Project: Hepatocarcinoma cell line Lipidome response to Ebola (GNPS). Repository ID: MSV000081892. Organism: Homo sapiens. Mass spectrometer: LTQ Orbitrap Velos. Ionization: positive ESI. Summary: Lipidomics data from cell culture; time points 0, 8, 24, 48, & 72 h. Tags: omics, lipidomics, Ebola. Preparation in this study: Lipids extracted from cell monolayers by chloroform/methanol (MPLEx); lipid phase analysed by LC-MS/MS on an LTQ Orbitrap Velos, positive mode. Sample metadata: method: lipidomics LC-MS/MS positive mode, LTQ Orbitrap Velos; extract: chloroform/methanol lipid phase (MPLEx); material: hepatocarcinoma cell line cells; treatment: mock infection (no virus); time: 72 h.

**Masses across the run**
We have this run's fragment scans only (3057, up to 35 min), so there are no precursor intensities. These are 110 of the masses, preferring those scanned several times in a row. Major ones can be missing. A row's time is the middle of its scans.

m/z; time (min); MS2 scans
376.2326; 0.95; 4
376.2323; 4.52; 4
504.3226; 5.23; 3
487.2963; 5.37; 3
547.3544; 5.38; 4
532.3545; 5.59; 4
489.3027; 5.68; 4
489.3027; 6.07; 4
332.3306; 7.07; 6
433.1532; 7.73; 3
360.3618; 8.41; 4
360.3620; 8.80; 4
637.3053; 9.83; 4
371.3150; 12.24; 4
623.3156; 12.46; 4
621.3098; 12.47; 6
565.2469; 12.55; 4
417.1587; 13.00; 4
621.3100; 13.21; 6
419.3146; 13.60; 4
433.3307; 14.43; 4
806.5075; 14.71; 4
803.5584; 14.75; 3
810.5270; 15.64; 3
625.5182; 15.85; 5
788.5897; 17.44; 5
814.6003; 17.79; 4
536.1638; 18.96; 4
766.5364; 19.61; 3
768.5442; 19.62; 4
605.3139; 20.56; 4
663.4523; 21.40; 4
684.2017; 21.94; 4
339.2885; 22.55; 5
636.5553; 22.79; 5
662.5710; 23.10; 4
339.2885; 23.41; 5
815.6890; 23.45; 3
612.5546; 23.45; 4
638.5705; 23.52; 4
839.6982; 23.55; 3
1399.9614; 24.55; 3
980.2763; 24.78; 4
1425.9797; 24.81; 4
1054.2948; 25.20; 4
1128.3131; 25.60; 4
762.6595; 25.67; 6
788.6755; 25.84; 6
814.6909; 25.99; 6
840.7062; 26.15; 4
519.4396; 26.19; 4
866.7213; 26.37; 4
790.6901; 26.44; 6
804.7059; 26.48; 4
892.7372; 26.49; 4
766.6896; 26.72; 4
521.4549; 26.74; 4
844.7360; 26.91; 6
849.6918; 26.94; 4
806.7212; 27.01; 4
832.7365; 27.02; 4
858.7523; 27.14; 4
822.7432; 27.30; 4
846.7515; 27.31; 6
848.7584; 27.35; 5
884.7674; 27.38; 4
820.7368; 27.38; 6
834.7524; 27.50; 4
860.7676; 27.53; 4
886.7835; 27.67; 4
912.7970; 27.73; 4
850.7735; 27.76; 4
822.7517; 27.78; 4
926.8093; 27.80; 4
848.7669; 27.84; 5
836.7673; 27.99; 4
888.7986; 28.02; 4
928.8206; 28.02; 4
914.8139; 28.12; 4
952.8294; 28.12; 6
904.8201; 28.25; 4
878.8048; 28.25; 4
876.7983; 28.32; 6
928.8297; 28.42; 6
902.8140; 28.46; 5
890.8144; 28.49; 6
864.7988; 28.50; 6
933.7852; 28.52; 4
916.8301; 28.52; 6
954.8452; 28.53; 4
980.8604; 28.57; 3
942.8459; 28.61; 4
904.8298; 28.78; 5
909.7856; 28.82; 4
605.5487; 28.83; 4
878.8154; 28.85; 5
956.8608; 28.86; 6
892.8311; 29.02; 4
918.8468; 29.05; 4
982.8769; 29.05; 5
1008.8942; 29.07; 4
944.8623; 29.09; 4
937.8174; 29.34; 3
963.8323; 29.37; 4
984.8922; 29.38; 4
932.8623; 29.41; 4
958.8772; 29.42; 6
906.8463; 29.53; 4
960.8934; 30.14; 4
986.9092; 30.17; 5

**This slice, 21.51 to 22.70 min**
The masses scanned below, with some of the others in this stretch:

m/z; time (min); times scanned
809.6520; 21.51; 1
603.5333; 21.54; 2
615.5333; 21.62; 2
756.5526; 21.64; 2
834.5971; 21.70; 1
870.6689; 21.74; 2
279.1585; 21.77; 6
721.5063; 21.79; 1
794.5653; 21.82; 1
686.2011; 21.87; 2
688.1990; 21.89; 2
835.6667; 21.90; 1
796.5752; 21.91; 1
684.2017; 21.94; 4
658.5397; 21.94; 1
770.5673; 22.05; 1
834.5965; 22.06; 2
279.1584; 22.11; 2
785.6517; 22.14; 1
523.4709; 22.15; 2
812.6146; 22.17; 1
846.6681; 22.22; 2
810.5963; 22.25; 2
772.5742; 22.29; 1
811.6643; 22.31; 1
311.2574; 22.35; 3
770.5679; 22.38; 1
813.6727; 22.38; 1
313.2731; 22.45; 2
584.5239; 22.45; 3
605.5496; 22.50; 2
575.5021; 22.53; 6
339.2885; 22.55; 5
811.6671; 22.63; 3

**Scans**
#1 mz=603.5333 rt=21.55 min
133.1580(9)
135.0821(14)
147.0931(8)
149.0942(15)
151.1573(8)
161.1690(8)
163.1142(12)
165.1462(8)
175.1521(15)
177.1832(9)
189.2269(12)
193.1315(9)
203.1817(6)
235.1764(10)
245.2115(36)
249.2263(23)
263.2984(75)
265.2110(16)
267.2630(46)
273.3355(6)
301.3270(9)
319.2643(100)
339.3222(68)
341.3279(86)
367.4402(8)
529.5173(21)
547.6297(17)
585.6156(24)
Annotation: Ion formula probably C39H71O4+.

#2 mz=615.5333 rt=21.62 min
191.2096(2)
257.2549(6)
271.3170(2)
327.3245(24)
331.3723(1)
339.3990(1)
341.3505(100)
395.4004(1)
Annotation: Ion formula probably C40H71O4+. This scan alone may not settle the call. Much of the strong signal is not assigned to this ion.

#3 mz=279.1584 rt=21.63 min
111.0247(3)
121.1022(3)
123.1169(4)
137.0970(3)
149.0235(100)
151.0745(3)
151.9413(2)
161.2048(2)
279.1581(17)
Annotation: [M+H]+ of C16H22O4; a weak lead is Dibutyl phthalate, CCCCOC(=O)c1ccccc1C(=O)OCCCC or something close to it. Estimated probability 0.51. Likely class: Benzene and substituted derivatives.

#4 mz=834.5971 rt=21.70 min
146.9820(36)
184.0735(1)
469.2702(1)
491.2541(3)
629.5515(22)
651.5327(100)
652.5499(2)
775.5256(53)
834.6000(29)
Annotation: Ion formula probably C46H86NNaO8P+. Estimated probability 0.59. Likely class: Glycerophospholipids.

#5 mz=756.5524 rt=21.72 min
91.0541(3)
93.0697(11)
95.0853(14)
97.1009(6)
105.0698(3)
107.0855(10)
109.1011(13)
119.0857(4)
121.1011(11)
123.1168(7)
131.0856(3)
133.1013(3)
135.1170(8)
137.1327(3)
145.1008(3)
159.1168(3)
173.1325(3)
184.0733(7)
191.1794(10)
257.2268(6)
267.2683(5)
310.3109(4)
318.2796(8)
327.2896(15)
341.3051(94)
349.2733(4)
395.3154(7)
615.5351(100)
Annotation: The ion is C42H79NO8P+. Estimated probability 1.00. Likely class: Glycerophospholipids.

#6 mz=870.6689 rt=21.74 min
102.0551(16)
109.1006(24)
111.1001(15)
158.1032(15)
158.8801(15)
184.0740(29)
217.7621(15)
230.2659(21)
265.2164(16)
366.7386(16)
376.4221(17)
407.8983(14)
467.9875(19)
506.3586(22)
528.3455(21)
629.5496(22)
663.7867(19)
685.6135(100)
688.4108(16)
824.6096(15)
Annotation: By mass alone: 109.1006 C8H13+, 102.0551 C4H8NO2+.

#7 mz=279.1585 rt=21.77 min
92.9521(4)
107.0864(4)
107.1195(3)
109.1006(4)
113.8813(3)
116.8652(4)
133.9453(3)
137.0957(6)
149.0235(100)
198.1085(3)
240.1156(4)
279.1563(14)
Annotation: [M+H]+ of C16H22O4; a weak lead is Dibutyl phthalate, CCCCOC(=O)c1ccccc1C(=O)OCCCC or something close to it. Estimated probability 0.50. Likely class: Benzene and substituted derivatives.

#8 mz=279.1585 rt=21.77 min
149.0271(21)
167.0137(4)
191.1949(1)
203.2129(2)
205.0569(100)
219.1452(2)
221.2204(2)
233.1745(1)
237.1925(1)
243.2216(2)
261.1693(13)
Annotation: The ion is C16H23O4+. This scan alone may not settle the call. Much of the strong signal is not assigned to this ion.

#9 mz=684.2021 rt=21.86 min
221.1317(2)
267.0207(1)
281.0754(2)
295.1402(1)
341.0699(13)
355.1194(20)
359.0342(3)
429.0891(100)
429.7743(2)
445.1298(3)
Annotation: Likely siloxane background ion. This scan alone may not settle the call. Estimated probability 0.93.

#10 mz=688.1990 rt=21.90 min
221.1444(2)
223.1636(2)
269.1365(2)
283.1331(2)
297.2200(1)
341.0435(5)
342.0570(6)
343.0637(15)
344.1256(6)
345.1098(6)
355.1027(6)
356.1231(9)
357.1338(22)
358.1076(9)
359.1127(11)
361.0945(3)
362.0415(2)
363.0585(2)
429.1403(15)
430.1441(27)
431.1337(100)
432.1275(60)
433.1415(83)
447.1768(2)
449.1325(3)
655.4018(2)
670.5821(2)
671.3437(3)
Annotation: Tentative formulas, best first: C34H35NNaO13+, score 0.14.

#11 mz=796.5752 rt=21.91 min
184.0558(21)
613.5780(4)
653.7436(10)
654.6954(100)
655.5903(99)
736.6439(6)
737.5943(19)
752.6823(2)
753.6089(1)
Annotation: Ion formula probably C45H81NO8P+. What was isolated is the M+2 isotope of that ion.

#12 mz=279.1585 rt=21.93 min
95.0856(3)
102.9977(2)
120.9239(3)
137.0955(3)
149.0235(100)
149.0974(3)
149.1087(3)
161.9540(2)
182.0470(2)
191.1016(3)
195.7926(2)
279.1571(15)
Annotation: [M+H]+ of C16H22O4; a weak lead is Dibutyl phthalate, CCCCOC(=O)c1ccccc1C(=O)OCCCC or something close to it. Estimated probability 0.51. Likely class: Benzene and substituted derivatives.

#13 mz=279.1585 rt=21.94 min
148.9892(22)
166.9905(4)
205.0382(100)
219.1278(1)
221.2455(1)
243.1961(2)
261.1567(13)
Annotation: The ion is C16H23O4+. This scan alone may not settle the call. Much of the strong signal is not assigned to this ion.

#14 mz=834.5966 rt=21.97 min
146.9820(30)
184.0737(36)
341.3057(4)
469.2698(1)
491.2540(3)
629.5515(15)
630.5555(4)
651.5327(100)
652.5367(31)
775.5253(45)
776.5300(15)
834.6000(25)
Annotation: Ion formula probably C46H86NNaO8P+. Estimated probability 0.59. Likely class: Glycerophospholipids.

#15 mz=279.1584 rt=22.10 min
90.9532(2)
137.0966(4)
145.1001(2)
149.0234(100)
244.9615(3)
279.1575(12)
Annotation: C16H23O4+; most likely C16H22O4 as [M+H]+. No structure assigned. Estimated probability 0.84. Likely class: Benzene and substituted derivatives.

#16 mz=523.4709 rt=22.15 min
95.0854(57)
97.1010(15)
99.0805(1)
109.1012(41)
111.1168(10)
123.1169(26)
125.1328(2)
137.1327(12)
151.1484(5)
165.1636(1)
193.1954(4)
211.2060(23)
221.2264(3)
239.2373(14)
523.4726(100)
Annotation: Ion formula probably C33H63O4+.

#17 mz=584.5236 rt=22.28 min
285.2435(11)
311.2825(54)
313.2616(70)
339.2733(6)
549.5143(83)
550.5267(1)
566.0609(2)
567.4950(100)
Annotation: Ion formula probably C35H70NO5+.

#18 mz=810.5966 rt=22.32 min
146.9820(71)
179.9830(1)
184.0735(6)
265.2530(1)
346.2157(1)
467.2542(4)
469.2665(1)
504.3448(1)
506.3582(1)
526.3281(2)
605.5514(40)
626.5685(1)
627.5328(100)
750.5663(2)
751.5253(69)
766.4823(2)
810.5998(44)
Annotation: Ion formula probably C44H86NNaO8P+. This scan alone may not settle the call. Estimated probability 0.71.

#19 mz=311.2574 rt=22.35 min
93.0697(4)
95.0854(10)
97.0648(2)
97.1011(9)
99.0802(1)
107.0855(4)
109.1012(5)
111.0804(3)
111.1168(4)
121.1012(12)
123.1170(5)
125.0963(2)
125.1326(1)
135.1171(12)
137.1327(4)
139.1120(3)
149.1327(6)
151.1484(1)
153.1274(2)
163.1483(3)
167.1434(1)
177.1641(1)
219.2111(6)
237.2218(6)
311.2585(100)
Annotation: The ion is C19H35O3+. May be an in-source fragment. Estimated probability 1.00.

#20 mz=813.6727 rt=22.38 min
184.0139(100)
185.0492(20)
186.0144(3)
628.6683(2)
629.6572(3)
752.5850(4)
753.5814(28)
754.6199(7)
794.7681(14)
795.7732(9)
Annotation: Ion formula probably C47H92N2O6P+. What was isolated is the M+2 isotope of that ion. Estimated probability 0.50.

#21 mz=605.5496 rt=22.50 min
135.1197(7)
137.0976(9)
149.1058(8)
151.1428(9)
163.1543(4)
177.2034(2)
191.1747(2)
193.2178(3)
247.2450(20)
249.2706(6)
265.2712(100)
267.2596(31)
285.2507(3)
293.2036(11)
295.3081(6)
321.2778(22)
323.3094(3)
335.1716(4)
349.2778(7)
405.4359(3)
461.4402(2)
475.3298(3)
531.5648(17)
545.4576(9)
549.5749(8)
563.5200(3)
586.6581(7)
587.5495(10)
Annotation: Ion formula probably C39H73O4+.

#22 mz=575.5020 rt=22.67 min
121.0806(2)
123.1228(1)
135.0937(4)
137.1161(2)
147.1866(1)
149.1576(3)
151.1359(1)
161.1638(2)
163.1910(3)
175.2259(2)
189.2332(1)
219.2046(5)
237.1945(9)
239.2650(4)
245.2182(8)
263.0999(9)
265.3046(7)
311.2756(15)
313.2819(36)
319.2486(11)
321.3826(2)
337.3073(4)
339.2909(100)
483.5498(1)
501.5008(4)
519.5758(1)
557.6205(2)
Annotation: Ion formula probably C37H67O4+.

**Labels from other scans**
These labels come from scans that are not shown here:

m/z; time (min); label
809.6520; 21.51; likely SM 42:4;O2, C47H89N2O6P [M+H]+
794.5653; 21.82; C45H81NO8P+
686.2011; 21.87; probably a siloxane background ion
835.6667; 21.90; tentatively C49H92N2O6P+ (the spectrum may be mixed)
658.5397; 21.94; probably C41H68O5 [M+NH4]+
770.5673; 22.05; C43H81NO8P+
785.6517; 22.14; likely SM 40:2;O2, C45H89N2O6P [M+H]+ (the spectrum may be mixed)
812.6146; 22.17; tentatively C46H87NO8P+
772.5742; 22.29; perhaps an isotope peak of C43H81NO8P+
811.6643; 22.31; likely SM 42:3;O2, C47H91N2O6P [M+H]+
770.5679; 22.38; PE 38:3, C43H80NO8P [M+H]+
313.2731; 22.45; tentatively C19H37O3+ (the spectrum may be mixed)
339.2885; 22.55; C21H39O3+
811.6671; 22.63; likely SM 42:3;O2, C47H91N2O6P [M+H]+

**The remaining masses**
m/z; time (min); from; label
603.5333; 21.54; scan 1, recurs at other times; tentatively C39H71O4+ (perhaps background, or a peak's tail)
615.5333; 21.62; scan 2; tentatively C40H71O4+ (the spectrum may be mixed)
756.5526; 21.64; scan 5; C42H79NO8P+
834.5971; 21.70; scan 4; tentatively C46H86NNaO8P+
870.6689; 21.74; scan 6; unlabelled
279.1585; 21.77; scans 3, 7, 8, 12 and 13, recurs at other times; tentatively Dibutyl phthalate or an isomer, C16H22O4 [M+H]+, usually a lab contaminant (perhaps background, or a peak's tail)
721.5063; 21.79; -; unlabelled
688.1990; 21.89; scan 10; unlabelled
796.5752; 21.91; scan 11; perhaps an isotope peak of C45H81NO8P+
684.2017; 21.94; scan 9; probably a siloxane background ion
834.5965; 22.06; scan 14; tentatively C46H86NNaO8P+
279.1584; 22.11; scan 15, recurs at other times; probably C16H22O4 [M+H]+ (perhaps background, or a peak's tail)
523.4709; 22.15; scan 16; tentatively C33H63O4+
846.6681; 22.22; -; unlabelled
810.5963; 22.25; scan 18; tentatively C44H86NNaO8P+
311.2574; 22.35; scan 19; C19H35O3+
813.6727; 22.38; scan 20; perhaps an isotope peak of C47H92N2O6P+
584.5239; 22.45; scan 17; tentatively C35H70NO5+
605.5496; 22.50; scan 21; tentatively C39H73O4+
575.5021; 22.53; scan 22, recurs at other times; tentatively C37H67O4+ (perhaps background, or a peak's tail)